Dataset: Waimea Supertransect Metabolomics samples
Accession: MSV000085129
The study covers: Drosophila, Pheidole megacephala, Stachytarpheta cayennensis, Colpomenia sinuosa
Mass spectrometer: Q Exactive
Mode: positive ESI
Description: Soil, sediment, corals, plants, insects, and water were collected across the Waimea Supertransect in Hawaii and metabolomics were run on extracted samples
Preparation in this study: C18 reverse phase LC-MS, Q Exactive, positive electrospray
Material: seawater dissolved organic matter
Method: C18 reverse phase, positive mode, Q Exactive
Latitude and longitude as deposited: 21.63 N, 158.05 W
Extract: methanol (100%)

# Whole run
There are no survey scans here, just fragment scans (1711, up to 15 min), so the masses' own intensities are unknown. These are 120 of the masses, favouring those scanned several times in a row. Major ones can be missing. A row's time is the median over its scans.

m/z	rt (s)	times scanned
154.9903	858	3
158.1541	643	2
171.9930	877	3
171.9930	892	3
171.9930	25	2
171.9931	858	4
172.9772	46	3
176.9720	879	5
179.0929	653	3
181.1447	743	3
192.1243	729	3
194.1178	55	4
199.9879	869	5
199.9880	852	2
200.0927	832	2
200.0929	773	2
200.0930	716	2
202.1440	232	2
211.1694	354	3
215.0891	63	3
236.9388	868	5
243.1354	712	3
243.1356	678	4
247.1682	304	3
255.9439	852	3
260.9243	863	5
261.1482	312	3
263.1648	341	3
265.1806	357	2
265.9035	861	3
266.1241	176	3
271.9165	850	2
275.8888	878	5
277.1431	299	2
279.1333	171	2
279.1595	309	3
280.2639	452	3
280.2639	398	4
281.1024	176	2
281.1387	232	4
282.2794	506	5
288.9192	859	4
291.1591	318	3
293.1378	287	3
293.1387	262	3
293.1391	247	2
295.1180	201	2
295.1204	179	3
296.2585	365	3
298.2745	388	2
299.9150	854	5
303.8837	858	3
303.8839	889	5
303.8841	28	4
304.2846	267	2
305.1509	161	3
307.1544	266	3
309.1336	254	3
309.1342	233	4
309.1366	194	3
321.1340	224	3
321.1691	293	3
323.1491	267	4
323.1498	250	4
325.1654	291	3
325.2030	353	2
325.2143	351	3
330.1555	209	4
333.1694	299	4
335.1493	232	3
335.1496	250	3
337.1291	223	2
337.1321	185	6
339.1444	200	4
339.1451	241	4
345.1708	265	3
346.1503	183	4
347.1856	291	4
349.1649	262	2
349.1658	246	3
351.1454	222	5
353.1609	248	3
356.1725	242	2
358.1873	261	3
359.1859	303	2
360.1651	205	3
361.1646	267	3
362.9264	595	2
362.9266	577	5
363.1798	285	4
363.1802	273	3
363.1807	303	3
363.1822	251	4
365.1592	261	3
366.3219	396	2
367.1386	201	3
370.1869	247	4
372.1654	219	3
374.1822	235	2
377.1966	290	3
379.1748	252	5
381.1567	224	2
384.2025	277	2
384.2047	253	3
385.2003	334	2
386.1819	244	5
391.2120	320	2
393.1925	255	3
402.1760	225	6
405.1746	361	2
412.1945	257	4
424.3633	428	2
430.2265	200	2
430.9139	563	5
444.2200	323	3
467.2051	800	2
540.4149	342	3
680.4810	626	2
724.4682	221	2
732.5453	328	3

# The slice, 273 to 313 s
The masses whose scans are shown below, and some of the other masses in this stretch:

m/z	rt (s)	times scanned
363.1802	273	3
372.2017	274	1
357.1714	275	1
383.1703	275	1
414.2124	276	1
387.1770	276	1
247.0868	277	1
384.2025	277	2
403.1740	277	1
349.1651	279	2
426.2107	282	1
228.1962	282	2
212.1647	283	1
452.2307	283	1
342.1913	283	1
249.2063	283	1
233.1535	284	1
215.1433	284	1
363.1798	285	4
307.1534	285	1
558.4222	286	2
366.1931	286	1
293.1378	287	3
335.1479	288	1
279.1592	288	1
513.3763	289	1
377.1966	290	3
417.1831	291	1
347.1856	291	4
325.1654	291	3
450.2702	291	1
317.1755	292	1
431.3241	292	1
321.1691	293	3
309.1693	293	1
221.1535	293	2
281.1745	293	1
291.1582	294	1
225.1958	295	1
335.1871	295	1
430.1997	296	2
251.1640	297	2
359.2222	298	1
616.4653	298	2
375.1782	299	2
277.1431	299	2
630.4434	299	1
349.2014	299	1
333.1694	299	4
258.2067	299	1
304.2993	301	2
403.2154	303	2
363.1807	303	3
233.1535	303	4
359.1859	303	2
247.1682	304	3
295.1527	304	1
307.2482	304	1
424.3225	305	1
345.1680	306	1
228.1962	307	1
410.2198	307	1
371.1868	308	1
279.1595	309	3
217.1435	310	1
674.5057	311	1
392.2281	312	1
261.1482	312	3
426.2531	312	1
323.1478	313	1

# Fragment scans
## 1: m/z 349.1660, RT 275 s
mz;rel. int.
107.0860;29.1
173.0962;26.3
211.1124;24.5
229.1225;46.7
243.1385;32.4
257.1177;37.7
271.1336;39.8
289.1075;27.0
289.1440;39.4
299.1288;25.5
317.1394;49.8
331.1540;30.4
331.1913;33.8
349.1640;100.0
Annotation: Composition C19H25O6+; not identified further. Estimated probability 1.00.
Peaks: m/z 107.0860 C8H11+; m/z 173.0962 C12H13O+; m/z 211.1124 C15H15O+; m/z 229.1225 C15H17O2+; m/z 243.1385 C16H19O2+; m/z 257.1177 C16H17O3+; m/z 271.1336 C17H19O3+; m/z 289.1075 C16H17O5+; m/z 289.1440 C17H21O4+; m/z 299.1288 C18H19O4+; m/z 317.1394 C18H21O5+; m/z 331.1540 C19H23O5+; m/z 349.1640 precursor

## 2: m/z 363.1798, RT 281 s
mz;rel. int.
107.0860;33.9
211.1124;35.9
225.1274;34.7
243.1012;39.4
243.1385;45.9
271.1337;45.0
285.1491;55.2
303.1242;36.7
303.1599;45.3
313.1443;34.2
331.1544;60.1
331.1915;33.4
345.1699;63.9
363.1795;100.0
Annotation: Likely formula C20H26O6 ([M+H]+, ion C20H27O6+). Estimated probability 0.87.
Peaks: m/z 107.0860 C8H11+; m/z 211.1124 C15H15O+; m/z 225.1274 C16H17O+; m/z 243.1385 C16H19O2+; m/z 271.1337 C17H19O3+; m/z 285.1491 C18H21O3+; m/z 303.1242 C17H19O5+; m/z 303.1599 C18H23O4+; m/z 313.1443 C19H21O4+; m/z 331.1544 C19H23O5+; m/z 345.1699 C20H25O5+; m/z 363.1795 precursor

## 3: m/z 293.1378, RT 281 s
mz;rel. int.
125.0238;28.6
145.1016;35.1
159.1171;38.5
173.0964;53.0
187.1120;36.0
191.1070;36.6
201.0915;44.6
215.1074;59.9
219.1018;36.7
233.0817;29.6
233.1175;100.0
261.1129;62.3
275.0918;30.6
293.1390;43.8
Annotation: Composition C16H21O5+; not identified further. Estimated probability 1.00.
Peaks: m/z 125.0238 C6H5O3+; m/z 145.1016 C11H13+; m/z 159.1171 C12H15+; m/z 173.0964 C12H13O+; m/z 187.1120 C13H15O+; m/z 191.1070 C12H15O2+; m/z 201.0915 C13H13O2+; m/z 215.1074 C14H15O2+; m/z 219.1018 C13H15O3+; m/z 233.0817 C13H13O4+; m/z 233.1175 C14H17O3+; m/z 261.1129 C15H17O4+; m/z 293.1390 precursor

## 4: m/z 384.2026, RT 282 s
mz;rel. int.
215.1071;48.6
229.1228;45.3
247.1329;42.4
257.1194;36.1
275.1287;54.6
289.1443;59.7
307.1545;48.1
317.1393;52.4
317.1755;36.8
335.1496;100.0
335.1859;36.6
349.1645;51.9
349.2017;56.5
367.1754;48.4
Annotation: Likely formula C19H26O7 ([M+NH4]+, ion C19H30NO7+). Estimated probability 0.98.
Peaks: m/z 247.1329 C15H19O3+; m/z 257.1194 C16H17O3+; m/z 275.1287 C16H19O4+; m/z 289.1443 C17H21O4+; m/z 307.1545 C17H23O5+; m/z 317.1393 C18H21O5+; m/z 335.1496 C18H23O6+; m/z 349.1645 C19H25O6+; m/z 367.1754 C19H27O7+

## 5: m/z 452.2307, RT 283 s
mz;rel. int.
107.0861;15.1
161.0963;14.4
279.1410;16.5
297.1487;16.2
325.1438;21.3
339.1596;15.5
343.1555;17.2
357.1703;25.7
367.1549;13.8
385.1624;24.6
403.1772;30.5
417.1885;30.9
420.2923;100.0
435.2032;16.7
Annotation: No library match. Formula: undetermined. Small ions: 107.0861 C8H11+.

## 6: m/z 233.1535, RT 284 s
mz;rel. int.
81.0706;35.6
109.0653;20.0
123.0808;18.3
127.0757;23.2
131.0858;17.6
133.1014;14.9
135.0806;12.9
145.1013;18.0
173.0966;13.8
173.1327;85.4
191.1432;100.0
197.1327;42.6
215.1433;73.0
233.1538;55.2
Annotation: Composition C15H21O2+; not identified further. Estimated probability 1.00.
Peaks: m/z 81.0706 C6H9+; m/z 109.0653 C7H9O+; m/z 123.0808 C8H11O+; m/z 127.0757 C7H11O2+; m/z 131.0858 C10H11+; m/z 133.1014 C10H13+; m/z 135.0806 C9H11O+; m/z 145.1013 C11H13+; m/z 173.0966 C12H13O+; m/z 173.1327 C13H17+; m/z 191.1432 C13H19O+; m/z 197.1327 C15H17+; m/z 215.1433 C15H19O+; m/z 233.1538 precursor

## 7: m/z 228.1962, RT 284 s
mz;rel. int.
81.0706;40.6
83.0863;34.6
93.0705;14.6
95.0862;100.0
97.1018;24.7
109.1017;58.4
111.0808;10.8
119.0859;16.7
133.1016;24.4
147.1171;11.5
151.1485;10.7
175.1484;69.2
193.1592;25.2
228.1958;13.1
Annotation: Composition C13H26NO2+; not identified further. Estimated probability 1.00. Likely class: Fatty Acyls.
Peaks: m/z 81.0706 C6H9+; m/z 83.0863 C6H11+; m/z 93.0705 C7H9+; m/z 95.0862 C7H11+; m/z 97.1018 C7H13+; m/z 109.1017 C8H13+; m/z 111.0808 C7H11O+; m/z 119.0859 C9H11+; m/z 133.1016 C10H13+; m/z 147.1171 C11H15+; m/z 151.1485 C11H19+; m/z 175.1484 C13H19+; m/z 193.1592 C13H21O+; m/z 228.1958 precursor

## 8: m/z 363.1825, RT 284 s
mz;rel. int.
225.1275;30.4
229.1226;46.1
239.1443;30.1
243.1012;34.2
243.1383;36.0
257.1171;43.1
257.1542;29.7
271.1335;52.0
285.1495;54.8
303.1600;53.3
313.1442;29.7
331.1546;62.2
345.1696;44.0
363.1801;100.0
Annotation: Likely formula C20H26O6 ([M+H]+, ion C20H27O6+). Estimated probability 0.87.
Peaks: m/z 225.1275 C16H17O+; m/z 229.1226 C15H17O2+; m/z 239.1443 C17H19O+; m/z 243.1383 C16H19O2+; m/z 257.1171 C16H17O3+; m/z 257.1542 C17H21O2+; m/z 271.1335 C17H19O3+; m/z 285.1495 C18H21O3+; m/z 303.1600 C18H23O4+; m/z 313.1442 C19H21O4+; m/z 331.1546 C19H23O5+; m/z 345.1696 C20H25O5+; m/z 363.1801 precursor

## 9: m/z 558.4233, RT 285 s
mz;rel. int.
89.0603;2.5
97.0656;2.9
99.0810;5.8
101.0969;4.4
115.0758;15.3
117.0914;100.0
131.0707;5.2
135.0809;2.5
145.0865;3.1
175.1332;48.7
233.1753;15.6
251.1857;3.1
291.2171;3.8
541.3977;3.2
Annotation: Tentatively PPG (9), CC(O)COC(C)COC(C)COC(C)COC(C)COC(C)COC(C)COC(C)COC(C)CO (C27H56O10, [M+NH4]+). Estimated probability 0.55. Likely class: Organooxygen compounds.
Ranked candidates for C27H56O10 [M+NH4]+: PPG (9), CC(O)COC(C)COC(C)COC(C)COC(C)COC(C)COC(C)COC(C)COC(C)CO: 0.55; other: 0.45
Peaks: m/z 99.0810 C6H11O+; m/z 101.0969 C6H13O+; m/z 115.0758 C6H11O2+; m/z 117.0914 C6H13O2+; m/z 131.0707 C6H11O3+; m/z 175.1332 C9H19O3+; m/z 233.1753 C12H25O4+

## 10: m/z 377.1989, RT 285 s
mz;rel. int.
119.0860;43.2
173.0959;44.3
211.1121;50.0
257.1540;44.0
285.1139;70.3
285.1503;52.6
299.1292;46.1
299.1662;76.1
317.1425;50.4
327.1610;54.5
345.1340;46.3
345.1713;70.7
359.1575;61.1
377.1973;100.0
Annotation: Tentative composition C21H29O6+. Estimated probability 0.80.
Peaks: m/z 119.0860 C9H11+; m/z 173.0959 C12H13O+; m/z 211.1121 C15H15O+; m/z 257.1540 C17H21O2+; m/z 285.1503 C18H21O3+; m/z 299.1292 C18H19O4+; m/z 299.1662 C19H23O3+; m/z 327.1610 C20H23O4+; m/z 345.1713 C20H25O5+; m/z 377.1973 precursor

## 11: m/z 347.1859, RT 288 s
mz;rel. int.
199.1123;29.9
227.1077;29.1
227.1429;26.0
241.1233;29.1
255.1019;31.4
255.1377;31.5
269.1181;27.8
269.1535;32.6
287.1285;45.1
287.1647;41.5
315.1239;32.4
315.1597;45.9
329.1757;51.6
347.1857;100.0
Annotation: Composition C20H27O5+; not identified further. Estimated probability 1.00.
Peaks: m/z 199.1123 C14H15O+; m/z 227.1077 C15H15O2+; m/z 227.1429 C16H19O+; m/z 241.1233 C16H17O2+; m/z 255.1377 C17H19O2+; m/z 269.1181 C17H17O3+; m/z 269.1535 C18H21O2+; m/z 287.1285 C17H19O4+; m/z 287.1647 C18H23O3+; m/z 315.1597 C19H23O4+; m/z 329.1757 C20H25O4+; m/z 347.1857 precursor

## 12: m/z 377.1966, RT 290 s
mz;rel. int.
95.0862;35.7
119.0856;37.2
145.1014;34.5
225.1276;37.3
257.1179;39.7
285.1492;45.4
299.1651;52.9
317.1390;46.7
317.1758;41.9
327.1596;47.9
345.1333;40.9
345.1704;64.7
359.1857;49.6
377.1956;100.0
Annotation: Likely formula C21H28O6 ([M+H]+, ion C21H29O6+). Estimated probability 0.84.
Peaks: m/z 95.0862 C7H11+; m/z 119.0856 C9H11+; m/z 145.1014 C11H13+; m/z 225.1276 C16H17O+; m/z 257.1179 C16H17O3+; m/z 285.1492 C18H21O3+; m/z 299.1651 C19H23O3+; m/z 317.1390 C18H21O5+; m/z 317.1758 C19H25O4+; m/z 327.1596 C20H23O4+; m/z 345.1704 C20H25O5+; m/z 359.1857 C21H27O5+; m/z 377.1956 precursor

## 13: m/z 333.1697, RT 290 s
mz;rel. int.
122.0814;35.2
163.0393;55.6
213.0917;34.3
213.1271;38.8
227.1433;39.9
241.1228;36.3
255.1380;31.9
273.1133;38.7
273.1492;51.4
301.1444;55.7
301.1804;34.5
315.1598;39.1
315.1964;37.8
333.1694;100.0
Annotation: Composition C19H25O5+; not identified further. Estimated probability 0.98.
Peaks: m/z 163.0393 C9H7O3+; m/z 213.0917 C14H13O2+; m/z 227.1433 C16H19O+; m/z 241.1228 C16H17O2+; m/z 255.1380 C17H19O2+; m/z 273.1133 C16H17O4+; m/z 273.1492 C17H21O3+; m/z 301.1444 C18H21O4+; m/z 315.1598 C19H23O4+; m/z 333.1694 precursor

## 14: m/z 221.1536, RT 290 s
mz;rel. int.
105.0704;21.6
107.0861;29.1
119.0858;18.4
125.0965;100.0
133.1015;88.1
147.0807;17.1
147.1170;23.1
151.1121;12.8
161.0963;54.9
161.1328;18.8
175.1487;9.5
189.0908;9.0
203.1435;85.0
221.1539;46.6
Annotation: Composition C14H21O2+; not identified further. Estimated probability 1.00.
Peaks: m/z 105.0704 C8H9+; m/z 107.0861 C8H11+; m/z 119.0858 C9H11+; m/z 125.0965 C8H13O+; m/z 133.1015 C10H13+; m/z 147.0807 C10H11O+; m/z 147.1170 C11H15+; m/z 151.1121 C10H15O+; m/z 161.0963 C11H13O+; m/z 161.1328 C12H17+; m/z 175.1487 C13H19+; m/z 203.1435 C14H19O+; m/z 221.1539 precursor

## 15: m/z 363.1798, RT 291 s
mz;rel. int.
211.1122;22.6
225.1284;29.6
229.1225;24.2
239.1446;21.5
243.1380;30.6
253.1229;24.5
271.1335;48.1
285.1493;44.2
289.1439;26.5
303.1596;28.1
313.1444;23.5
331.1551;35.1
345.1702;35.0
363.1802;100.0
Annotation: Likely formula C20H26O6 ([M+H]+, ion C20H27O6+). Estimated probability 0.88.
Peaks: m/z 211.1122 C15H15O+; m/z 225.1284 C16H17O+; m/z 229.1225 C15H17O2+; m/z 239.1446 C17H19O+; m/z 243.1380 C16H19O2+; m/z 253.1229 C17H17O2+; m/z 271.1335 C17H19O3+; m/z 285.1493 C18H21O3+; m/z 289.1439 C17H21O4+; m/z 303.1596 C18H23O4+; m/z 313.1444 C19H21O4+; m/z 331.1551 C19H23O5+; m/z 345.1702 C20H25O5+; m/z 363.1802 precursor

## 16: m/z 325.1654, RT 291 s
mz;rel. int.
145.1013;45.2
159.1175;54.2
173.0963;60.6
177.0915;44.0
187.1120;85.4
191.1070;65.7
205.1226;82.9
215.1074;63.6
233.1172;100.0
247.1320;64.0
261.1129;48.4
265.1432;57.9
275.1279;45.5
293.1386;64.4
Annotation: Likely formula C17H24O6 ([M+H]+, ion C17H25O6+). Estimated probability 0.89.
Peaks: m/z 145.1013 C11H13+; m/z 159.1175 C12H15+; m/z 173.0963 C12H13O+; m/z 177.0915 C11H13O2+; m/z 187.1120 C13H15O+; m/z 191.1070 C12H15O2+; m/z 205.1226 C13H17O2+; m/z 215.1074 C14H15O2+; m/z 233.1172 C14H17O3+; m/z 261.1129 C15H17O4+; m/z 265.1432 C15H21O4+; m/z 275.1279 C16H19O4+; m/z 293.1386 C16H21O5+

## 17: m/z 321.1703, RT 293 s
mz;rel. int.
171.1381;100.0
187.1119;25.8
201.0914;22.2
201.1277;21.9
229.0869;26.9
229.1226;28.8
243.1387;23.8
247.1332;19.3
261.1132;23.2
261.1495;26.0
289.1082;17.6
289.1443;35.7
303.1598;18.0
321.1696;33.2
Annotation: Composition C18H25O5+; not identified further. Estimated probability 0.99.
Peaks: m/z 171.1381 C10H19O2+; m/z 187.1119 C13H15O+; m/z 201.0914 C13H13O2+; m/z 201.1277 C14H17O+; m/z 229.1226 C15H17O2+; m/z 243.1387 C16H19O2+; m/z 247.1332 C15H19O3+; m/z 261.1132 C15H17O4+; m/z 261.1495 C16H21O3+; m/z 289.1443 C17H21O4+; m/z 303.1598 C18H23O4+; m/z 321.1696 precursor

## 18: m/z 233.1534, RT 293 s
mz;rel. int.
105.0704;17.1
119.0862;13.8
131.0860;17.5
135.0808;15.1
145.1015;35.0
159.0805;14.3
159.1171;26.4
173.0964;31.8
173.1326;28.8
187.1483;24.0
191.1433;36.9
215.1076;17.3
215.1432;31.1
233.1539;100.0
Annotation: Composition C15H21O2+; not identified further. Estimated probability 1.00.
Peaks: m/z 105.0704 C8H9+; m/z 119.0862 C9H11+; m/z 131.0860 C10H11+; m/z 135.0808 C9H11O+; m/z 145.1015 C11H13+; m/z 159.0805 C11H11O+; m/z 159.1171 C12H15+; m/z 173.0964 C12H13O+; m/z 173.1326 C13H17+; m/z 187.1483 C14H19+; m/z 191.1433 C13H19O+; m/z 215.1432 C15H19O+; m/z 233.1539 precursor

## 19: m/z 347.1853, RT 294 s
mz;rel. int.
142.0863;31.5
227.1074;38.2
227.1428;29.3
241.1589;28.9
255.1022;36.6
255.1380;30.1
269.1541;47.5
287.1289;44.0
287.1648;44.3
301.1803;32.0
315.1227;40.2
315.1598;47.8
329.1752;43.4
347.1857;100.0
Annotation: Composition C20H27O5+; not identified further. Estimated probability 1.00.
Peaks: m/z 227.1074 C15H15O2+; m/z 227.1428 C16H19O+; m/z 241.1589 C17H21O+; m/z 255.1380 C17H19O2+; m/z 269.1541 C18H21O2+; m/z 287.1289 C17H19O4+; m/z 287.1648 C18H23O3+; m/z 301.1803 C19H25O3+; m/z 315.1598 C19H23O4+; m/z 329.1752 C20H25O4+; m/z 347.1857 precursor

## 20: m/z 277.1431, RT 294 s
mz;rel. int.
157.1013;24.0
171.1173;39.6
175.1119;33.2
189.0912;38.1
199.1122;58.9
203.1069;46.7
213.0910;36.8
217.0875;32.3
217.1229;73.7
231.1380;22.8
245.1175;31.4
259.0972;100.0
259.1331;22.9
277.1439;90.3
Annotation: Composition C16H21O4+; not identified further. Estimated probability 1.00.
Peaks: m/z 157.1013 C12H13+; m/z 171.1173 C13H15+; m/z 175.1119 C12H15O+; m/z 189.0912 C12H13O2+; m/z 199.1122 C14H15O+; m/z 203.1069 C13H15O2+; m/z 213.0910 C14H13O2+; m/z 217.0875 C13H13O3+; m/z 217.1229 C14H17O2+; m/z 231.1380 C15H19O2+; m/z 245.1175 C15H17O3+; m/z 259.1331 C16H19O3+; m/z 277.1439 precursor

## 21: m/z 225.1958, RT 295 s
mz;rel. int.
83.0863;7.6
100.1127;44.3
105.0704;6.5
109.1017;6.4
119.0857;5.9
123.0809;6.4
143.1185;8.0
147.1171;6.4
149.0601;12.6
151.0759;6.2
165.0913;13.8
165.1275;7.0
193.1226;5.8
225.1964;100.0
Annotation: [M+H]+ of C13H24N2O; a weak lead is Dicyclohexylurea, O=C(NC1CCCCC1)NC1CCCCC1 or something close to it. Estimated probability 0.69.
Ranked candidates for C13H24N2O [M+H]+: Dicyclohexylurea, O=C(NC1CCCCC1)NC1CCCCC1: 0.46; other: 0.54
Peaks: m/z 83.0863 C6H11+; m/z 100.1127 C6H14N+; m/z 105.0704 C8H9+; m/z 109.1017 C8H13+; m/z 119.0857 C9H11+; m/z 123.0809 C8H11O+; m/z 143.1185 C7H15N2O+; m/z 147.1171 C11H15+; m/z 165.1275 C11H17O+; m/z 225.1964 precursor

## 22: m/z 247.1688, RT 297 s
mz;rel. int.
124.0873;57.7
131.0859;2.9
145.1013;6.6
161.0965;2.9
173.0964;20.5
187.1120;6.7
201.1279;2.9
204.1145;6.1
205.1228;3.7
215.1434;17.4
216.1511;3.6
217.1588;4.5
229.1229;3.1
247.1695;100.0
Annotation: Composition C16H23O2+; not identified further.

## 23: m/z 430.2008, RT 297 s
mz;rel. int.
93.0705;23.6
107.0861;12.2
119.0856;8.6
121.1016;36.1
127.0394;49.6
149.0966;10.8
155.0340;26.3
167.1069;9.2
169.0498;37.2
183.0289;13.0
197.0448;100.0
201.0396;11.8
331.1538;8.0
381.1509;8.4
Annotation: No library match. Formula candidates: C19H32N3O6S+ 0.39. Small ions: 149.0966 C10H13O+, 127.0394 C6H7O3+, 121.1016 C9H13+, 119.0856 C9H11+, 107.0861 C8H11+, 93.0705 C7H9+.

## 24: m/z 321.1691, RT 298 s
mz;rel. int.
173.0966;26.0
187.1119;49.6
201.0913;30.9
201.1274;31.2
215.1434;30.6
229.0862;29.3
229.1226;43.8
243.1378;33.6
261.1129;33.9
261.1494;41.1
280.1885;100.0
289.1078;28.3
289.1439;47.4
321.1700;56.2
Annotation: Likely formula C18H24O5 ([M+H]+, ion C18H25O5+). This scan alone may not settle the call. Estimated probability 0.71.
Peaks: m/z 173.0966 C12H13O+; m/z 187.1119 C13H15O+; m/z 201.0913 C13H13O2+; m/z 201.1274 C14H17O+; m/z 215.1434 C15H19O+; m/z 229.1226 C15H17O2+; m/z 243.1378 C16H19O2+; m/z 261.1129 C15H17O4+; m/z 261.1494 C16H21O3+; m/z 289.1439 C17H21O4+; m/z 321.1700 precursor

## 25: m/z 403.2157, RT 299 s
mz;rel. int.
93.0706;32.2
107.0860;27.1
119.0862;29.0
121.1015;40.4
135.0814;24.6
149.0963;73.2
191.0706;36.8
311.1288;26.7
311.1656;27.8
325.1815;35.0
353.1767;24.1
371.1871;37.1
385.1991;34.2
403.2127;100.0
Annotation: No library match. Formula: undetermined. Small ions: 135.0814 C9H11O+, 121.1015 C9H13+, 119.0862 C9H11+, 107.0860 C8H11+, 93.0706 C7H9+.

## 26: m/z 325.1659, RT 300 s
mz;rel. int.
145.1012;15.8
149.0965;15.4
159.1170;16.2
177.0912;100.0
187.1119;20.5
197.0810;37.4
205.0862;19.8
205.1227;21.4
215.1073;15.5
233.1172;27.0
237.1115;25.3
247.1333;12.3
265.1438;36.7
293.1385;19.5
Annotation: Reads as calcium adduct ion (CaC14H30O4Na+). Estimated probability 0.54.

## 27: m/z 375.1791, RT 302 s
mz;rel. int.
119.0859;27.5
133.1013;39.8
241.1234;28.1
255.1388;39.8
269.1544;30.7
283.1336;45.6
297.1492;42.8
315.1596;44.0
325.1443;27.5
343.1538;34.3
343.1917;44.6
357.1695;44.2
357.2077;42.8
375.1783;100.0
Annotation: Likely formula C19H28O6 ([M+Na]+, ion C19H28NaO6+). This scan alone may not settle the call. Estimated probability 0.79.
Peaks: m/z 119.0859 C9H11+; m/z 133.1013 C10H13+; m/z 241.1234 C16H17O2+; m/z 255.1388 C17H19O2+; m/z 269.1544 C18H21O2+; m/z 283.1336 C18H19O3+; m/z 297.1492 C19H21O3+; m/z 315.1596 C19H23O4+; m/z 343.1538 C18H24NaO5+; m/z 357.1695 C19H26NaO5+; m/z 375.1783 precursor

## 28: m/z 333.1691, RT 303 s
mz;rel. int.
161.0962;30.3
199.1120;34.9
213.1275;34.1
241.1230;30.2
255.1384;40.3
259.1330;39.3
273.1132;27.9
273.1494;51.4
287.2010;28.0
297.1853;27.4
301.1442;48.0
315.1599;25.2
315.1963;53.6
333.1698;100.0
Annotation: Composition C19H25O5+; not identified further. Estimated probability 1.00.
Peaks: m/z 161.0962 C11H13O+; m/z 199.1120 C14H15O+; m/z 213.1275 C15H17O+; m/z 241.1230 C16H17O2+; m/z 255.1384 C17H19O2+; m/z 259.1330 C16H19O3+; m/z 273.1132 C16H17O4+; m/z 273.1494 C17H21O3+; m/z 301.1442 C18H21O4+; m/z 315.1599 C19H23O4+; m/z 333.1698 precursor

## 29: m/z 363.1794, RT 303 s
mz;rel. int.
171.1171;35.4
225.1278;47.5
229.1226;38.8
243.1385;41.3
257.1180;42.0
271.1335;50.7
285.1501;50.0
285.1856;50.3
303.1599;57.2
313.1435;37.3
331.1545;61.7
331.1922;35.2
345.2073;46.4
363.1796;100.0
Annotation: Likely formula C20H26O6 ([M+H]+, ion C20H27O6+). Estimated probability 0.77.
Peaks: m/z 171.1171 C13H15+; m/z 225.1278 C16H17O+; m/z 229.1226 C15H17O2+; m/z 243.1385 C16H19O2+; m/z 257.1180 C16H17O3+; m/z 271.1335 C17H19O3+; m/z 285.1501 C18H21O3+; m/z 285.1856 C19H25O2+; m/z 303.1599 C18H23O4+; m/z 313.1435 C19H21O4+; m/z 331.1545 C19H23O5+; m/z 363.1796 precursor

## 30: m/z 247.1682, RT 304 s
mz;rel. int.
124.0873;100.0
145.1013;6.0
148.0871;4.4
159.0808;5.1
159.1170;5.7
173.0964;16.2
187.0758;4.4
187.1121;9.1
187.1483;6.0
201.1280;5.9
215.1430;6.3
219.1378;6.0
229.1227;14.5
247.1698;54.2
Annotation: Composition C16H23O2+; not identified further.

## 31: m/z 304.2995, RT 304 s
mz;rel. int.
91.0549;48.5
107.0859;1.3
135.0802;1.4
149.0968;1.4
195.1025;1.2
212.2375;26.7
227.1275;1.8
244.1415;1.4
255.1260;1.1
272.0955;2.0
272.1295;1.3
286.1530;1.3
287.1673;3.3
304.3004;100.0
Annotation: Composition C21H38N+; not identified further. This scan alone may not settle the call. Estimated probability 0.98.
Peaks: m/z 91.0549 C7H7+; m/z 212.2375 C14H30N+; m/z 304.3004 precursor

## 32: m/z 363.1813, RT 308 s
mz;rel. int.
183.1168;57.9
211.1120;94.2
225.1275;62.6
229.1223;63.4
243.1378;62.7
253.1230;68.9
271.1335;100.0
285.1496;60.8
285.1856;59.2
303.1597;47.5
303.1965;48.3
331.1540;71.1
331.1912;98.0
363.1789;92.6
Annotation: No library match. Formula candidates: C20H27O6+ 0.88. If right, neutral C20H26O6, [M+H]+. Assuming C20H27O6+: assigned product ions: 331.1540 C19H23O5+, 303.1597 C18H23O4+, 285.1856 C19H25O2+, 285.1496 C18H21O3+, 271.1335 C17H19O3+, 253.1230 C17H17O2+, 243.1378 C16H19O2+, 229.1223 C15H17O2+, 225.1275 C16H17O+, 211.1120 C15H15O+, 183.1168 C14H15+.

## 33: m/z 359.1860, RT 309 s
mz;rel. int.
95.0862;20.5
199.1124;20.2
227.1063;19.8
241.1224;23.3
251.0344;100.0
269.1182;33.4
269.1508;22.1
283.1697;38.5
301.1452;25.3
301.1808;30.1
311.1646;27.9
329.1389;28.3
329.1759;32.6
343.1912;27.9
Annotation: Tentative composition C21H27O5+. Estimated probability 0.67.
Ranked candidates for C21H26O5 [M+H]+: 17alpha-hydroxypregn-4-en-3,11,20-trione-21-al, CC12CCC(=O)C=C1CCC1C2C(=O)CC2(C)C1CCC2(O)C(=O)C=O: 0.20; other: 0.80
Peaks: m/z 95.0862 C7H11+; m/z 199.1124 C14H15O+; m/z 241.1224 C16H17O2+; m/z 269.1182 C17H17O3+; m/z 283.1697 C19H23O2+; m/z 301.1452 C18H21O4+; m/z 301.1808 C19H25O3+; m/z 311.1646 C20H23O3+; m/z 329.1389 C19H21O5+; m/z 329.1759 C20H25O4+

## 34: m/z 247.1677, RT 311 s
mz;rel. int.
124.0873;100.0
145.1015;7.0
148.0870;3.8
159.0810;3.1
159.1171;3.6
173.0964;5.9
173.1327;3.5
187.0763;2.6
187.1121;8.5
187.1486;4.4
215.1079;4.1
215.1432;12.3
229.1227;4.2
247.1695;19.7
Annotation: Composition C16H23O2+; not identified further.

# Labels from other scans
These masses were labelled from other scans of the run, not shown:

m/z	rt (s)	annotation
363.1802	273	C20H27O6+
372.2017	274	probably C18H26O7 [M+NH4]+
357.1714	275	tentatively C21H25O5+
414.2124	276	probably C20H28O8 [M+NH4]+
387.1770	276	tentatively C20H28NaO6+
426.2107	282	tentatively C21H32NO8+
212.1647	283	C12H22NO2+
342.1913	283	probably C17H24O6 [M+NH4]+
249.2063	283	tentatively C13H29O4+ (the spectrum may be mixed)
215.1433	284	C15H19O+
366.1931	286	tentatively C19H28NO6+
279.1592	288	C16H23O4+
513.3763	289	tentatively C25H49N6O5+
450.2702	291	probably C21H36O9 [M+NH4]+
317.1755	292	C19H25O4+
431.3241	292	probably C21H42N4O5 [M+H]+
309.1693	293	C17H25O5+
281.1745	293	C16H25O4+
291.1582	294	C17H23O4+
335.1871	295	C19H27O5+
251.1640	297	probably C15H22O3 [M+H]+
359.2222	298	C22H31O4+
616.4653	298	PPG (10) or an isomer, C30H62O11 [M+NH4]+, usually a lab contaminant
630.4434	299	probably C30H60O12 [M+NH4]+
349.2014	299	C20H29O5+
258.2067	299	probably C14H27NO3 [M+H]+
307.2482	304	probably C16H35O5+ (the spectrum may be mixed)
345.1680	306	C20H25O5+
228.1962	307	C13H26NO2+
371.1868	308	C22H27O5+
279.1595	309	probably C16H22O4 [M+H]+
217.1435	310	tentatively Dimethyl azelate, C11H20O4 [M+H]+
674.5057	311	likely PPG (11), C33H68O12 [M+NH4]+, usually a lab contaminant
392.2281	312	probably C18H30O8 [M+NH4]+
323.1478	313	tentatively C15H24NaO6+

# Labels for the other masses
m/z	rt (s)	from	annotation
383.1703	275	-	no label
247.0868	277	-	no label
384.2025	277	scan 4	probably C19H26O7 [M+NH4]+
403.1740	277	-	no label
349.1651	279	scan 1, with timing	probably [M+H-H2O]+ of the molecule that gives 384.2025 (C19H26O7)
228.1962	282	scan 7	C13H26NO2+
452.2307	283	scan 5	no label
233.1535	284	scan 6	C15H21O2+
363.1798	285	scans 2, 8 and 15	probably C20H26O6 [M+H]+
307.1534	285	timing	probably [M+H-H2O]+ of the molecule that gives 342.1913 (C17H24O6)
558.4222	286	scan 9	tentatively PPG (9), C27H56O10 [M+NH4]+, usually a lab contaminant
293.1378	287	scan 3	C16H21O5+
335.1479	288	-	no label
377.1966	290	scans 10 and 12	probably C21H28O6 [M+H]+
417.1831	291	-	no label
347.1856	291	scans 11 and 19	C20H27O5+
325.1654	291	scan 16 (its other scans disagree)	probably C17H24O6 [M+H]+
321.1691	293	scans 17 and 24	probably C18H24O5 [M+H]+
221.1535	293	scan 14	C14H21O2+
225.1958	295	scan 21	tentatively Dicyclohexylurea or an isomer, C13H24N2O [M+H]+, usually a lab contaminant
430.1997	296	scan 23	no label
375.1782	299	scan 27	probably C19H28O6 [M+Na]+
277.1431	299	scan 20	C16H21O4+
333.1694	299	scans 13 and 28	C19H25O5+
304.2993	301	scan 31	probably C21H38N+
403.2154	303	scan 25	no label
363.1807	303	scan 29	probably C20H26O6 [M+H]+
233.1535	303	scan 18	C15H21O2+
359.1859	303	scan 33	tentatively C21H27O5+
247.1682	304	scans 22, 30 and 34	probably C16H23O2+
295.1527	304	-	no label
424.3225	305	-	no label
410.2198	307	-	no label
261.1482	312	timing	probably [M+H-H2O]+ of the molecule that gives 279.1595 (C16H22O4)
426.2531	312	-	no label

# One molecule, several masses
- At 277 s, 2 masses probably come from one molecule, C19H26O7: 384.2025 [M+NH4]+ and 349.1651 [M+H-H2O]+.
- At 283 s, 2 masses probably come from one molecule, C17H24O6: 342.1913 [M+NH4]+ and 307.1534 [M+H-H2O]+.
- At 309 s, 2 masses probably come from one molecule, C16H22O4: 279.1595 [M+H]+ and 261.1482 [M+H-H2O]+.